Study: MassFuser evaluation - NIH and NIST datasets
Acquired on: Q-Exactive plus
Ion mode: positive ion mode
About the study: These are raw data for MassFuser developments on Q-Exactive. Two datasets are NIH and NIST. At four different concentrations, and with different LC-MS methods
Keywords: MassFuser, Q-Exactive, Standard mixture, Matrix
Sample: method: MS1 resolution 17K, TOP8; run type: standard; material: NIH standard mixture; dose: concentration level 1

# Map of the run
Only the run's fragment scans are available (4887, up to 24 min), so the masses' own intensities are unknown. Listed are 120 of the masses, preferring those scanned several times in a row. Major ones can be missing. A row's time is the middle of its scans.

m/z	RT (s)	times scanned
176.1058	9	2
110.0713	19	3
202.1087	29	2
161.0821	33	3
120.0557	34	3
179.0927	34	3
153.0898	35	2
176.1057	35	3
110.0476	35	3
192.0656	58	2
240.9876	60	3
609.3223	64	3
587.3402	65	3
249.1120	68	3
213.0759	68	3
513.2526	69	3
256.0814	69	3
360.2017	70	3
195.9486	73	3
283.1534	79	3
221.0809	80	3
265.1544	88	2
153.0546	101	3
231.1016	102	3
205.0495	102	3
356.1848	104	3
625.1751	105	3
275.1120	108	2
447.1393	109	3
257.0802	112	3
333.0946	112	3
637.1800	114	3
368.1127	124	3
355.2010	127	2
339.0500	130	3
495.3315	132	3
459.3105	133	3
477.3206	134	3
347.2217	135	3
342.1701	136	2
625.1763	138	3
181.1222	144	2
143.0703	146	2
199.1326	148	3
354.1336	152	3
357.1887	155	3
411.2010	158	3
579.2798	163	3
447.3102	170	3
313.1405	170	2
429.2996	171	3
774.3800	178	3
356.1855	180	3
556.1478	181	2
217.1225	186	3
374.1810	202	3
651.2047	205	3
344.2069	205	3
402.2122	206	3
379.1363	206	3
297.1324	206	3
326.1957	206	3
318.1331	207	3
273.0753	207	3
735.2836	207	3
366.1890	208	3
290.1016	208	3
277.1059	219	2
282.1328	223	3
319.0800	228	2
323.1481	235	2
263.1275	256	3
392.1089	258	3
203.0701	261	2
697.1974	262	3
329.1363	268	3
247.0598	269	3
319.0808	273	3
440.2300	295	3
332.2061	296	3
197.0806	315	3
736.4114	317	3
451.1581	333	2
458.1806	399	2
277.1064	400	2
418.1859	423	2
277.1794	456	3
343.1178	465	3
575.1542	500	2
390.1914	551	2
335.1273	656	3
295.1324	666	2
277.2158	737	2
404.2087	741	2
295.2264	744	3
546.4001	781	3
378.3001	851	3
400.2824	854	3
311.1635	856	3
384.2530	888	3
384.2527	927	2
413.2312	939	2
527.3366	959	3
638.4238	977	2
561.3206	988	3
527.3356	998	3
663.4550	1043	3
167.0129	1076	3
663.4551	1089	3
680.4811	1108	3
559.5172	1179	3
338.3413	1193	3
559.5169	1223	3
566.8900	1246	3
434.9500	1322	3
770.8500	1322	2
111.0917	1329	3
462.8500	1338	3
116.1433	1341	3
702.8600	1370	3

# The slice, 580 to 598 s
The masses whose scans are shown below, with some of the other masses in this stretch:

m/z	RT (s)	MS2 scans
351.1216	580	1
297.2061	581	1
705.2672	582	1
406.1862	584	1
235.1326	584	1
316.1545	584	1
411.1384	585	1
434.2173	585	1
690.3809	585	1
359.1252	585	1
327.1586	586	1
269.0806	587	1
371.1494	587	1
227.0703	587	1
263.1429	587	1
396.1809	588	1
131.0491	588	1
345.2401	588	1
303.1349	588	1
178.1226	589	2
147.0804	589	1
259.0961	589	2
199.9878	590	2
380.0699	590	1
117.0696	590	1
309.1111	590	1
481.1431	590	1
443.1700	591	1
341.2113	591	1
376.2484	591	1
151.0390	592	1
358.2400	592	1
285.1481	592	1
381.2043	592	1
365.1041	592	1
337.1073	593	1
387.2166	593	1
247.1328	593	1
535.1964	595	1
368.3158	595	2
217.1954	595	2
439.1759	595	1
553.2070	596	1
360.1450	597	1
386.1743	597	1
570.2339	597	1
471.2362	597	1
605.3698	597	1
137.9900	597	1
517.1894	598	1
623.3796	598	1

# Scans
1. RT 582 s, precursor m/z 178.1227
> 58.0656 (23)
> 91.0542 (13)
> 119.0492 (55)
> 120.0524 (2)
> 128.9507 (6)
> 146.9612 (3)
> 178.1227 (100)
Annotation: Ion formula C11H16NO+; adduct and structure open.
Candidates for C11H16NO [M]+, with the chance of each:
(3-formylphenyl)methyl-trimethylazanium, C[N+](C)(C)Cc1cccc(C=O)c1 34%
(2-formylphenyl)methyl-trimethylazanium, C[N+](C)(C)Cc1ccccc1C=O 27%
trimethyl(phenacyl)azanium, C[N+](C)(C)CC(=O)c1ccccc1 16%
(4-formylphenyl)methyl-trimethylazanium, C[N+](C)(C)Cc1ccc(C=O)cc1 4%
not listed 19%
Peak formulas, by exact mass:
178.1227: C11H16NO+ (precursor)
119.0492: C8H7O+
91.0542: C7H7+
58.0656: C3H8N+

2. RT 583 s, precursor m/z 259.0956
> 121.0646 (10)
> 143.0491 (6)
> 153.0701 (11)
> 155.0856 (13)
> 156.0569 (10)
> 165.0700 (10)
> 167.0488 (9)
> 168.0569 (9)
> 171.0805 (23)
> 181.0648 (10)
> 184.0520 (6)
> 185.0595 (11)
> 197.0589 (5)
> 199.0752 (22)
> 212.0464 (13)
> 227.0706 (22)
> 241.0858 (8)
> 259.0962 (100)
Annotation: Ion formula C15H15O4+; adduct and structure open.
Peak formulas, by exact mass:
259.0962: C15H15O4+ (precursor)
241.0858: C15H13O3+
227.0706: C14H11O3+
212.0464: C13H8O3+•
199.0752: C13H11O2+
197.0589: C13H9O2+
185.0595: C12H9O2+
184.0520: C12H8O2+•
181.0648: C13H9O+
171.0805: C12H11O+
168.0569: C12H8O+•
167.0488: C12H7O+
165.0700: C13H9+
156.0569: C11H8O+•
155.0856: C12H11+
153.0701: C12H9+
143.0491: C10H7O+
121.0646: C8H9O+

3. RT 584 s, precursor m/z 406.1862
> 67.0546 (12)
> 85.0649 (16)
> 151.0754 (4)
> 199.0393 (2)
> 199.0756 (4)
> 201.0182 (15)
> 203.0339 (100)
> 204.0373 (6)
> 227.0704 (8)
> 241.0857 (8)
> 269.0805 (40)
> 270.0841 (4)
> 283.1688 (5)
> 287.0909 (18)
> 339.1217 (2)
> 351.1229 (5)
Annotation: Tentative: Heraclenol 2'-(3-methylbutanoate) (C21H24O7, [M+NH4]+), CC(C)CC(=O)OC(COc1c2occc2cc2ccc(=O)oc12)C(C)(C)O, or a close isomer.
Peak formulas, by exact mass:
287.0909: C16H15O5+
241.0857: C15H13O3+
227.0704: C14H11O3+
203.0339: C11H7O4+
199.0756: C13H11O2+
199.0393: C12H7O3+
85.0649: C5H9O+

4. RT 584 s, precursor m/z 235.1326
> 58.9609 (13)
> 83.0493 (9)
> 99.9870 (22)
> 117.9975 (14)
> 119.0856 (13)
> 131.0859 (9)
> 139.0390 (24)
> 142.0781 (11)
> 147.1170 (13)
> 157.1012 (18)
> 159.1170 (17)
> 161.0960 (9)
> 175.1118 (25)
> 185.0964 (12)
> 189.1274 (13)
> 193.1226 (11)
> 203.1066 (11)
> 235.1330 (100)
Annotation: Likely formula C14H18O3 ([M+H]+, ion C14H19O3+).
Candidates for C14H18O3 [M+H]+, with the chance of each:
Phomenin B, CC=C(C)C=C(C)c1cc(OC)c(C)c(=O)o1 28%
CC=C(C)C=C(C)c1oc(=O)cc(OC)c1C 14%
CCC=C(C)C=Cc1cc(OC)c(C)c(=O)o1 4%
not listed 54%
Peak formulas, by exact mass:
235.1330: C14H19O3+ (precursor)
203.1066: C13H15O2+
193.1226: C12H17O2+
189.1274: C13H17O+
185.0964: C13H13O+
175.1118: C12H15O+
161.0960: C11H13O+
159.1170: C12H15+
157.1012: C12H13+
147.1170: C11H15+
142.0781: C11H10+•
139.0390: C7H7O3+
131.0859: C10H11+
119.0856: C9H11+
83.0493: C5H7O+

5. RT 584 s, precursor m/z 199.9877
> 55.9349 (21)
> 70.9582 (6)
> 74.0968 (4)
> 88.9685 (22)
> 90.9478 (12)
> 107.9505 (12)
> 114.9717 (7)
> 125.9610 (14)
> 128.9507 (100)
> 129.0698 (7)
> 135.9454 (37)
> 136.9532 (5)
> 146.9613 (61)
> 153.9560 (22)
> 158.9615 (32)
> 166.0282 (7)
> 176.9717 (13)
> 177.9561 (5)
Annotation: Likely inorganic or metal-containing ion.

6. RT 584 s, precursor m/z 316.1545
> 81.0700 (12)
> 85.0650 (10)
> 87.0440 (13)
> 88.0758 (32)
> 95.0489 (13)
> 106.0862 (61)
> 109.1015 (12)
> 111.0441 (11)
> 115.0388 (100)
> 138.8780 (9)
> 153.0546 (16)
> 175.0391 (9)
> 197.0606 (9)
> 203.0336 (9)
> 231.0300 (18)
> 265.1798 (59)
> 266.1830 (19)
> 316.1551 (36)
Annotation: Best ion formula, uncertain: C18H22NO4+.
Peak formulas, by exact mass:
316.1551: C18H22NO4+ (precursor)
203.0336: C11H7O4+
197.0606: C13H9O2+
175.0391: C10H7O3+
153.0546: C8H9O3+
115.0388: C5H7O3+
111.0441: C6H7O2+
109.1015: C8H13+
106.0862: C4H12NO2+
95.0489: C6H7O+
88.0758: C4H10NO+
87.0440: C4H7O2+
85.0650: C5H9O+
81.0700: C6H9+

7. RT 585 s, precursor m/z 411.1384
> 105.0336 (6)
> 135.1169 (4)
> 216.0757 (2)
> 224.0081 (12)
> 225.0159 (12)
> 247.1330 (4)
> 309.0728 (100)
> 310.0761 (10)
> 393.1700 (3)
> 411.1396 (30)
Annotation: Likely formula C21H24O7 ([M+Na]+, ion C21H24NaO7+). This scan alone may not settle the call.
Peak formulas, by exact mass:
411.1396: C21H24NaO7+ (precursor)
309.0728: C16H14NaO5+
225.0159: C11H6NaO4+
135.1169: C10H15+
105.0336: C7H5O+

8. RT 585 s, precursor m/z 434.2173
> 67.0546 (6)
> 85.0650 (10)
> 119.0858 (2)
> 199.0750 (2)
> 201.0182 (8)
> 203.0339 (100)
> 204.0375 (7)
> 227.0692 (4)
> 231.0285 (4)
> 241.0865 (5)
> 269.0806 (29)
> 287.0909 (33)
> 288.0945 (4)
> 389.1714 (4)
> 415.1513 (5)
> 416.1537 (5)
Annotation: Likely formula C23H28O7 ([M+NH4]+, ion C23H32NO7+).
Candidates for C23H28O7 [M+NH4]+, with the chance of each:
CCOC(C)(C)C(COc1c2occc2cc2ccc(=O)oc12)OC(=O)CC(C)C (in silico) 17%
not listed 83%
Peak formulas, by exact mass:
287.0909: C16H15O5+
241.0865: C15H13O3+
231.0285: C12H7O5+
227.0692: C14H11O3+
203.0339: C11H7O4+
85.0650: C5H9O+
67.0546: C5H7+

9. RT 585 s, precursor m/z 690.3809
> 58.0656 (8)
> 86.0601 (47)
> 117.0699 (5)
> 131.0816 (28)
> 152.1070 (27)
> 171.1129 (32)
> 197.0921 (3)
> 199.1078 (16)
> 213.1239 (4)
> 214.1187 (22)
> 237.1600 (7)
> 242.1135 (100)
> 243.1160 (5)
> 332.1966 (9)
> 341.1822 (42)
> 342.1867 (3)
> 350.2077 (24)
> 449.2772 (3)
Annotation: Fragments with one fitting formula: 131.0816 C5H11N2O2+, 117.0699 C9H9+, 86.0601 C4H8NO+, 58.0656 C3H8N+. Formula: undetermined. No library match.

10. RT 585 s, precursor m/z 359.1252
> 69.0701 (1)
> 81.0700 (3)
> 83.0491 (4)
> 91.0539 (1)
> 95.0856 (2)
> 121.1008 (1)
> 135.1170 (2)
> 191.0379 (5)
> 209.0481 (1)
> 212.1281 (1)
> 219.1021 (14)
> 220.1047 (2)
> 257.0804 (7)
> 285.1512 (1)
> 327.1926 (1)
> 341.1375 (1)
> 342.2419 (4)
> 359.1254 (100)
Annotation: Fragments with one fitting formula: 135.1170 C10H15+, 121.1008 C9H13+, 95.0856 C7H11+, 91.0539 C7H7+, 81.0700 C6H9+, 69.0701 C5H9+. Formula: undetermined. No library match.

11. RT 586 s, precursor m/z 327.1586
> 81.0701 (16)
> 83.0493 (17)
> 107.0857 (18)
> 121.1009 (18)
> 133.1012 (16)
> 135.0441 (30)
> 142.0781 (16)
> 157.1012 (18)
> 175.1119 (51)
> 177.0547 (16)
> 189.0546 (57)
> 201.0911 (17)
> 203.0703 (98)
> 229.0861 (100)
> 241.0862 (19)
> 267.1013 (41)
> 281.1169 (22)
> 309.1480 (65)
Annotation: Ion formula C20H23O4+; adduct and structure open.
Peak formulas, by exact mass:
309.1480: C20H21O3+
281.1169: C18H17O3+
267.1013: C17H15O3+
241.0862: C15H13O3+
229.0861: C14H13O3+
203.0703: C12H11O3+
201.0911: C13H13O2+
189.0546: C11H9O3+
177.0547: C10H9O3+
175.1119: C12H15O+
157.1012: C12H13+
142.0781: C11H10+•
135.0441: C8H7O2+
133.1012: C10H13+
121.1009: C9H13+
107.0857: C8H11+
83.0493: C5H7O+
81.0701: C6H9+

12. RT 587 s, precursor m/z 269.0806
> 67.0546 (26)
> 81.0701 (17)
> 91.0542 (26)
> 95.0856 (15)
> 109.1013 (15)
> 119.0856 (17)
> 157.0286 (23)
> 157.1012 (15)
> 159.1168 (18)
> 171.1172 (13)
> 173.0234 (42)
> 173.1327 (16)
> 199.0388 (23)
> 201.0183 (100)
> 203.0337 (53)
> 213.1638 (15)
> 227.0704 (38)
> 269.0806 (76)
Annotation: Ion formula C16H13O4+; adduct and structure open.
Peak formulas, by exact mass:
269.0806: C16H13O4+ (precursor)
227.0704: C14H11O3+
203.0337: C11H7O4+
199.0388: C12H7O3+
91.0542: C7H7+
67.0546: C5H7+

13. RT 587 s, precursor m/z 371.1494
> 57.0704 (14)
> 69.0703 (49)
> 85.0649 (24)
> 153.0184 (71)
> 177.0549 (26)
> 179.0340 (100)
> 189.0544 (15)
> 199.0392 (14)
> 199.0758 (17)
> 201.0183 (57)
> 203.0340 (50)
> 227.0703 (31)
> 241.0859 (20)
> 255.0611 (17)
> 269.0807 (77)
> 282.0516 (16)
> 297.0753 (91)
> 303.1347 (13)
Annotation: [M+H]+ of C21H22O6; probably COc1cc(C2CC(=O)c3c(O)cc(O)cc3O2)cc(CC=C(C)C)c1O or a near isomer. Class: Flavonoids.
Candidates for C21H22O6 [M+H]+, with the chance of each:
COc1cc(C2CC(=O)c3c(O)cc(O)cc3O2)cc(CC=C(C)C)c1O 40%
SBMET, COc1c(O)cc(C2CC(=O)c3c(O)cc(O)cc3O2)cc1CC=C(C)C 18%
not listed 42%
Peak formulas, by exact mass:
297.0753: C17H13O5+
282.0516: C16H10O5+•
269.0807: C16H13O4+
241.0859: C15H13O3+
227.0703: C14H11O3+
203.0340: C11H7O4+
199.0758: C13H11O2+
199.0392: C12H7O3+
189.0544: C11H9O3+
179.0340: C9H7O4+
177.0549: C10H9O3+
153.0184: C7H5O4+
85.0649: C5H9O+
69.0703: C5H9+
57.0704: C4H9+

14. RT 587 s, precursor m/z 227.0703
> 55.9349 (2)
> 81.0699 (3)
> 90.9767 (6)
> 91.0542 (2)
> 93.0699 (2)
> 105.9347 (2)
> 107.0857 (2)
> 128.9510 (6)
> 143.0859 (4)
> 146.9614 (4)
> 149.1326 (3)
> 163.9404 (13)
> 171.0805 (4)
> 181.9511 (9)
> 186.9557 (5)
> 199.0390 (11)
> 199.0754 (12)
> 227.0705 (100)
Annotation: Best ion formula, uncertain: C14H11O3+.

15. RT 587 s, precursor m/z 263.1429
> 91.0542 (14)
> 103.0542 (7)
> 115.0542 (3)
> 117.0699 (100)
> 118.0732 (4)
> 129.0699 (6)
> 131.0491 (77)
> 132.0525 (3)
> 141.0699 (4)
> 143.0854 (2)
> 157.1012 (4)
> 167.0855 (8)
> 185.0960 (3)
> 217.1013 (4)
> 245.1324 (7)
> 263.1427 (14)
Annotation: Ion formula C19H19O+; adduct and structure open.
Candidates, with the chance of each:
O=C(C=Cc1ccccc1)CCC=Cc1ccccc1 as [M+H]+ (in silico) 15%
5-hydroxy-1,7-diphenylhept-1-en-3-one, O=C(C=Cc1ccccc1)CC(O)CCc1ccccc1 as [M+H-H2O]+ 7%
not listed 78%
Peak formulas, by exact mass:
263.1427: C19H19O+ (precursor)
245.1324: C19H17+
167.0855: C13H11+
157.1012: C12H13+
141.0699: C11H9+
131.0491: C9H7O+
129.0699: C10H9+
117.0699: C9H9+
103.0542: C8H7+
91.0542: C7H7+

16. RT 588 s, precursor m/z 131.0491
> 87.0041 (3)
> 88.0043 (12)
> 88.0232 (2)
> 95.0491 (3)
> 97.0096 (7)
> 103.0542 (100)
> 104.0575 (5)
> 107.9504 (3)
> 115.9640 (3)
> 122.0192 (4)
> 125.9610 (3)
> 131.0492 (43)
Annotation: [M+H-H2O]+ of C9H8O2, probably Cinnamic acid, O=C(O)C=Cc1ccccc1.
Candidates for C9H8O2 [M+H-H2O]+, with the chance of each:
Cinnamic acid, O=C(O)C=Cc1ccccc1 74%
not listed 26%
Peak formulas, by exact mass:
131.0492: C9H7O+ (precursor)
103.0542: C8H7+

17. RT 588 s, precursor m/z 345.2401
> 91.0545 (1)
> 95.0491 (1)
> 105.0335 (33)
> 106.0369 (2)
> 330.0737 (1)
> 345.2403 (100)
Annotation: Likely formula C20H34O3 ([M+Na]+, ion C20H34NaO3+). Another ion of the same compound would help confirm this.
Peak formulas, by exact mass:
345.2403: C20H34NaO3+ (precursor)
105.0335: C7H5O+

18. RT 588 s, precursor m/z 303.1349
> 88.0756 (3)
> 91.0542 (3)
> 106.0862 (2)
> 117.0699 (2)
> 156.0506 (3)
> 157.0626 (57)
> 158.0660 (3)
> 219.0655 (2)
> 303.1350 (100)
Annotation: Fragments with one fitting formula: 91.0542 C7H7+, 88.0756 C4H10NO+. Formula: undetermined. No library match.

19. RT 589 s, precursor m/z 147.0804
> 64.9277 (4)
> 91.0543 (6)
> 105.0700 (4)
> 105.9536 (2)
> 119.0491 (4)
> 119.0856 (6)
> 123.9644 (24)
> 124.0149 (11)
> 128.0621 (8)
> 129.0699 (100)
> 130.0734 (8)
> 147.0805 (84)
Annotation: Ion formula C10H11O+; adduct and structure open.
Candidates for C10H10O [M+H]+, with the chance of each:
2-Tetralone, O=C1CCc2ccccc2C1 15%
not listed 85%
Peak formulas, by exact mass:
147.0805: C10H11O+ (precursor)
129.0699: C10H9+
119.0856: C9H11+
119.0491: C8H7O+
105.0700: C8H9+
91.0543: C7H7+

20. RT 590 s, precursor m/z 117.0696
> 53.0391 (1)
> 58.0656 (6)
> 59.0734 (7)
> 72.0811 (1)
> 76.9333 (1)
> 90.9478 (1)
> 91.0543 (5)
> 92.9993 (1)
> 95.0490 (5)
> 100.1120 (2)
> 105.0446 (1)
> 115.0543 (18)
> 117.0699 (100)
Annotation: Ion formula C9H9+; adduct and structure open.

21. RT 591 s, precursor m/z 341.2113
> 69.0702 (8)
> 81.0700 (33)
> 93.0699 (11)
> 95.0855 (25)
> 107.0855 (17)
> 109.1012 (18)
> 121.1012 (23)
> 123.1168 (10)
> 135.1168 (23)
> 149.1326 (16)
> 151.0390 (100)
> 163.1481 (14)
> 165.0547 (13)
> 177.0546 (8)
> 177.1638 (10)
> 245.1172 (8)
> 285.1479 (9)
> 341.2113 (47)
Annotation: Ion formula C22H29O3+; adduct and structure open.
Peak formulas, by exact mass:
341.2113: C22H29O3+ (precursor)
285.1479: C18H21O3+
245.1172: C15H17O3+
177.1638: C13H21+
177.0546: C10H9O3+
165.0547: C9H9O3+
163.1481: C12H19+
151.0390: C8H7O3+
149.1326: C11H17+
135.1168: C10H15+
123.1168: C9H15+
121.1012: C9H13+
109.1012: C8H13+
107.0855: C8H11+
95.0855: C7H11+
93.0699: C7H9+
81.0700: C6H9+
69.0702: C5H9+

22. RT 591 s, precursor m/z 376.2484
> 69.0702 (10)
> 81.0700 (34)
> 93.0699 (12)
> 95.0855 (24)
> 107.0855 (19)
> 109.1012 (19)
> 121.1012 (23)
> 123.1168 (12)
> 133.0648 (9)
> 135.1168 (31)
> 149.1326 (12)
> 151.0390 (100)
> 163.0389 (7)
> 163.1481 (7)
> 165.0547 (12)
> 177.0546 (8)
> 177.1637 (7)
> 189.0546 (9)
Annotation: Tentative: 4-hydroxy-3-[(2E,6E)-4-hydroxy-3,7,11-trimethyldodeca-2,6,10-trienyl]benzoic acid (C22H30O4, [M+NH4]+), CC(C)=CCCC(C)=CCC(O)C(C)=CCc1cc(C(=O)O)ccc1O, or a close isomer.
Peak formulas, by exact mass:
189.0546: C11H9O3+
177.0546: C10H9O3+
165.0547: C9H9O3+
163.1481: C12H19+
163.0389: C9H7O3+
151.0390: C8H7O3+
149.1326: C11H17+
135.1168: C10H15+
133.0648: C9H9O+
123.1168: C9H15+
121.1012: C9H13+
109.1012: C8H13+
107.0855: C8H11+
95.0855: C7H11+
93.0699: C7H9+
81.0700: C6H9+

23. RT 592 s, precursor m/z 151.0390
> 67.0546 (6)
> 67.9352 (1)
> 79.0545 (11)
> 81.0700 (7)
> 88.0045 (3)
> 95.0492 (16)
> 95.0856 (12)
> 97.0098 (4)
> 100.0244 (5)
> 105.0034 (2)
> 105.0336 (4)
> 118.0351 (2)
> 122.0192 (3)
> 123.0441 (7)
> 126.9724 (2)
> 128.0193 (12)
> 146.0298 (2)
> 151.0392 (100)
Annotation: Best ion formula, uncertain: C8H7O3+.

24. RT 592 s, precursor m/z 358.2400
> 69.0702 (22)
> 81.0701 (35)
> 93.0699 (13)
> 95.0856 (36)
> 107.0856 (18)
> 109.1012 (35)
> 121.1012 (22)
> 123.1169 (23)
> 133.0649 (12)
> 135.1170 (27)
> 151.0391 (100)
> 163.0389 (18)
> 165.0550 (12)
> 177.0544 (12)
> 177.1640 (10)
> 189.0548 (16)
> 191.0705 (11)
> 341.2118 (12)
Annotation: Likely formula C22H28O3 ([M+NH4]+, ion C22H32NO3+).
Candidates for C22H28O3 [M+NH4]+, with the chance of each:
Piperochromenoic acid, CC(C)=CCCC(C)=CCCC1(C)C=Cc2cc(C(=O)O)ccc2O1 29%
Gaudichaudianic Acid, CC(C)=CCCC1(C)C=Cc2cc(C(=O)O)cc(CC=C(C)C)c2O1 4%
not listed 67%
Peak formulas, by exact mass:
341.2118: C22H29O3+
191.0705: C11H11O3+
189.0548: C11H9O3+
177.1640: C13H21+
177.0544: C10H9O3+
165.0550: C9H9O3+
163.0389: C9H7O3+
151.0391: C8H7O3+
135.1170: C10H15+
133.0649: C9H9O+
123.1169: C9H15+
121.1012: C9H13+
109.1012: C8H13+
107.0856: C8H11+
95.0856: C7H11+
93.0699: C7H9+
81.0701: C6H9+
69.0702: C5H9+

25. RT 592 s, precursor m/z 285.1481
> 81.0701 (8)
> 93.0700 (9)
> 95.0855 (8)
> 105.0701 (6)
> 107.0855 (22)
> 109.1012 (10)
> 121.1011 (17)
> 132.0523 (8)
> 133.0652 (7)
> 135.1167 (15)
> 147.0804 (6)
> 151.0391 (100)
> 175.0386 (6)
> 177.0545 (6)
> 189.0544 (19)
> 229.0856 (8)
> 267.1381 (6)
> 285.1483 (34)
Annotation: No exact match. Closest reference: 4-hydroxy-3-[(2E,6E)-4-hydroxy-3,7,11-trimethyldodeca-2,6,10-trienyl]benzoic acid, CC(C)=CCCC(C)=CCC(O)C(C)=CCc1cc(C(=O)O)ccc1O ([M+H-H2O]+ 341.2111), shifted by -56.0626 (-C4H8). Ion formula C18H21O3+. The formula is firmer than the structure.
Peak formulas, by exact mass:
285.1483: C18H21O3+ (precursor)
229.0856: C14H13O3+
189.0544: C11H9O3+
177.0545: C10H9O3+
175.0386: C10H7O3+
151.0391: C8H7O3+
147.0804: C10H11O+
135.1167: C10H15+
133.0652: C9H9O+
121.1011: C9H13+
109.1012: C8H13+
107.0855: C8H11+
105.0701: C8H9+
95.0855: C7H11+
93.0700: C7H9+
81.0701: C6H9+

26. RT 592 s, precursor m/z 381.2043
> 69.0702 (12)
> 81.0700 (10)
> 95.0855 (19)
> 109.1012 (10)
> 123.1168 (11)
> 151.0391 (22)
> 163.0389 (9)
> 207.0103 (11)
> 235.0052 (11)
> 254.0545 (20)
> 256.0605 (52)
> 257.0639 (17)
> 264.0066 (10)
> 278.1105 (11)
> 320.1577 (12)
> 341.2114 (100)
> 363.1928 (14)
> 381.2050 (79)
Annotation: Comes out with scan 22, and together they fit one molecule, C22H30O4, as [M+NH4]+ there and [M+Na]+ here. Without that clue: [M+Na]+ of C22H30O4; best candidate, uncertain: CC(C)=CCCC(C)=CCC(O)C(C)=CCc1cc(C(=O)O)ccc1O. Class: Prenol lipids. Another ion of the same compound would help confirm this.
Peak formulas, by exact mass:
381.2050: C22H30NaO4+ (precursor)
363.1928: C22H28NaO3+
341.2114: C22H29O3+
254.0545: C13H11NaO4+•
163.0389: C9H7O3+
151.0391: C8H7O3+
123.1168: C9H15+
109.1012: C8H13+
95.0855: C7H11+
81.0700: C6H9+
69.0702: C5H9+

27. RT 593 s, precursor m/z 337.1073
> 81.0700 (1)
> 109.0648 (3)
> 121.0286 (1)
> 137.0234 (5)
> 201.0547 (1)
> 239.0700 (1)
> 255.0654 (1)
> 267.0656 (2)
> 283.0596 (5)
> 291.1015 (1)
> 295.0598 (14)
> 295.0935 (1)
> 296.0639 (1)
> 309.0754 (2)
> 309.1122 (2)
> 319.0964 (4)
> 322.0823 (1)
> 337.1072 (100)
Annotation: C20H16O5, seen as [M+H]+. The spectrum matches Glabrone, CC1(C)C=Cc2c(ccc(-c3coc4cc(O)ccc4c3=O)c2O)O1 (MSI level 2).
Peak formulas, by exact mass:
337.1072: C20H17O5+ (precursor)
319.0964: C20H15O4+
309.1122: C19H17O4+
309.0754: C18H13O5+
295.0598: C17H11O5+
291.1015: C19H15O3+
283.0596: C16H11O5+
267.0656: C16H11O4+
255.0654: C15H11O4+
239.0700: C15H11O3+
201.0547: C12H9O3+
137.0234: C7H5O3+
109.0648: C7H9O+
81.0700: C6H9+

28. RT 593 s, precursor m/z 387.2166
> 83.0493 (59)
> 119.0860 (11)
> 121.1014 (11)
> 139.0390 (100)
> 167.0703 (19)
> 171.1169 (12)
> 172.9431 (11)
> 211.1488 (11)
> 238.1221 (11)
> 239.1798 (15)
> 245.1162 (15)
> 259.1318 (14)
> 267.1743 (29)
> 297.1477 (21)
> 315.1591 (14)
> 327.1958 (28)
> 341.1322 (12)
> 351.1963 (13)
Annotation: Likely formula C23H30O5 ([M+H]+, ion C23H31O5+).
Candidates for C23H30O5 [M+H]+, with the chance of each:
Nordeoxyverrucosidin, COc1cc(=O)oc(C(C)=CC(C)=CC(C)=CC2(C)OC(C)C3(C)OC23)c1C 21%
COc1cc(=O)oc(C=CC=CC=CC(C)=CC2(C)CC(C)(O)C(C)O2)c1C (in silico) 3%
not listed 76%
Peak formulas, by exact mass:
351.1963: C23H27O3+
327.1958: C21H27O3+
315.1591: C19H23O4+
297.1477: C19H21O3+
267.1743: C19H23O+
259.1318: C16H19O3+
245.1162: C15H17O3+
239.1798: C18H23+
211.1488: C16H19+
171.1169: C13H15+
167.0703: C9H11O3+
139.0390: C7H7O3+
121.1014: C9H13+
119.0860: C9H11+
83.0493: C5H7O+

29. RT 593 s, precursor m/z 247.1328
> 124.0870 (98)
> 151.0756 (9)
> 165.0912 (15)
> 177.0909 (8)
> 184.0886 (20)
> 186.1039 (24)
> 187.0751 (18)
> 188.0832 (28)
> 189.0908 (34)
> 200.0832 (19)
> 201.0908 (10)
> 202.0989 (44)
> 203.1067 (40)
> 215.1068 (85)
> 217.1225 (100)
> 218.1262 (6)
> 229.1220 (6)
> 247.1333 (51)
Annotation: Ion formula C15H19O3+; adduct and structure open.
Peak formulas, by exact mass:
247.1333: C15H19O3+ (precursor)
229.1220: C15H17O2+
217.1225: C14H17O2+
215.1068: C14H15O2+
203.1067: C13H15O2+
202.0989: C13H14O2+•
201.0908: C13H13O2+
200.0832: C13H12O2+•
189.0908: C12H13O2+
188.0832: C12H12O2+•
187.0751: C12H11O2+
186.1039: C13H14O+•
184.0886: C13H12O+•
177.0909: C11H13O2+
165.0912: C10H13O2+
151.0756: C9H11O2+

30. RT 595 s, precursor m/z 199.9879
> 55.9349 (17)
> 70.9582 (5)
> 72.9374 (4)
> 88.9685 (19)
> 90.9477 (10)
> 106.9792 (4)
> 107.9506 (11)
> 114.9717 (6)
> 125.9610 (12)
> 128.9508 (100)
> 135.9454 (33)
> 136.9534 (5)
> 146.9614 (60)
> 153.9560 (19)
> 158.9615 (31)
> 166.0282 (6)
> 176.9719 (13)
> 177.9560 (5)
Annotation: Likely inorganic or metal-containing ion.

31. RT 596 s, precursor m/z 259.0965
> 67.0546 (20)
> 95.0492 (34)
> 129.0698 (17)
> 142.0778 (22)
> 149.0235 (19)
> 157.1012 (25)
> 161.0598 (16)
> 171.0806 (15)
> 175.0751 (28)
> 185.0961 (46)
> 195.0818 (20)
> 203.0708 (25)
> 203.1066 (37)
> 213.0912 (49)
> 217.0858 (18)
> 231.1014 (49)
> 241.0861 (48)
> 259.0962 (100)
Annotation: Ion formula C15H15O4+; adduct and structure open.
Peak formulas, by exact mass:
259.0962: C15H15O4+ (precursor)
241.0861: C15H13O3+
231.1014: C14H15O3+
217.0858: C13H13O3+
213.0912: C14H13O2+
203.1066: C13H15O2+
203.0708: C12H11O3+
185.0961: C13H13O+
175.0751: C11H11O2+
171.0806: C12H11O+
161.0598: C10H9O2+
157.1012: C12H13+
149.0235: C8H5O3+
142.0778: C11H10+•
129.0698: C10H9+
95.0492: C6H7O+
67.0546: C5H7+

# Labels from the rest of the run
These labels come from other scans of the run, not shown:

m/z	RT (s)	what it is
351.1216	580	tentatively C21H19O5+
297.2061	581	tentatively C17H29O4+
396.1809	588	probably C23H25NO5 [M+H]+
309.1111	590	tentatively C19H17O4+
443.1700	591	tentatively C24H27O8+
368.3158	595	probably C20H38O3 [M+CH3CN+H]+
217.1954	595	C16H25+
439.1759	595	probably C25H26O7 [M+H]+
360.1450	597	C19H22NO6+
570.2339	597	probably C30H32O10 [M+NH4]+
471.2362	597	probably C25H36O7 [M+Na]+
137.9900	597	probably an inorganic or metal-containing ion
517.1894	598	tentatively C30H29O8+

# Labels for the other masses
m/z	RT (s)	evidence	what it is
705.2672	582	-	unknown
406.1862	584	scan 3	tentatively Heraclenol 2'-(3-methylbutanoate) or an isomer, C21H24O7 [M+NH4]+
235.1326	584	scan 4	probably C14H18O3 [M+H]+
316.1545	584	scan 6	tentatively C18H22NO4+
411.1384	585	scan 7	probably C21H24O7 [M+Na]+
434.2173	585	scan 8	probably C23H28O7 [M+NH4]+
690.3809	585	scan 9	unknown
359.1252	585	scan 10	unknown
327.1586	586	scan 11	C20H23O4+
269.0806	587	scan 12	C16H13O4+
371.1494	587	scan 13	likely COc1cc(C2CC(=O)c3c(O)cc(O)cc3O2)cc(CC=C(C)C)c1O or an isomer, C21H22O6 [M+H]+
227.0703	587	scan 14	tentatively C14H11O3+
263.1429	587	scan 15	C19H19O+
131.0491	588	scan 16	likely Cinnamic acid, C9H8O2 [M+H-H2O]+
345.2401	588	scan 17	probably C20H34O3 [M+Na]+
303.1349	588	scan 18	unknown
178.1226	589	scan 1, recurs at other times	C11H16NO+ (perhaps background, or a peak's tail)
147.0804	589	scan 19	C10H11O+
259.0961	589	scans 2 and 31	C15H15O4+
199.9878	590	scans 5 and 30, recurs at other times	probably an inorganic or metal-containing ion (perhaps background, or a peak's tail)
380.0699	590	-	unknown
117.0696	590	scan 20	probably C9H9+
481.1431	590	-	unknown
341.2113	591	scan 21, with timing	probably [M+H-H2O]+ of the molecule that gives 376.2484 (C22H30O4)
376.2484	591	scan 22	tentatively 4-hydroxy-3-[(2E,6E)-4-hydroxy-3,7,11-trimethyldodeca-2,6,10-trienyl]benzoic acid or an isomer, C22H30O4 [M+NH4]+
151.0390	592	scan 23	tentatively C8H7O3+
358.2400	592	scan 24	probably C22H28O3 [M+NH4]+
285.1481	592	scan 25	C18H21O3+
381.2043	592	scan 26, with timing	tentatively CC(C)=CCCC(C)=CCC(O)C(C)=CCc1cc(C(=O)O)ccc1O, C22H30O4 [M+Na]+, though it may just be [M+Na]+ of the molecule that gives 376.2484 (C22H30O4)
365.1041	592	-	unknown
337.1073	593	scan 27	putatively Glabrone, C20H16O5 [M+H]+
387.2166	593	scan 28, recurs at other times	probably C23H30O5 [M+H]+ (perhaps background, or a peak's tail)
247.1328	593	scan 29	C15H19O3+
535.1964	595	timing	probably [M+H-H2O]+ of the molecule that gives 570.2339 (C30H32O10)
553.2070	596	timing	probably [M+H]+ of the molecule that gives 570.2339 (C30H32O10)
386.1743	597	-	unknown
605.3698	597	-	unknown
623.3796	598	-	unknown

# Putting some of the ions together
- At 591 s, 2 masses probably come from one molecule, tentatively 4-hydroxy-3-[(2E,6E)-4-hydroxy-3,7,11-trimethyldodeca-2,6,10-trienyl]benzoic acid or an isomer (C22H30O4): 376.2484 [M+NH4]+ and 341.2113 [M+H-H2O]+.
- At 597 s, 3 masses probably come from one molecule, C30H32O10: 570.2339 [M+NH4]+, 553.2070 [M+H]+ and 535.1964 [M+H-H2O]+.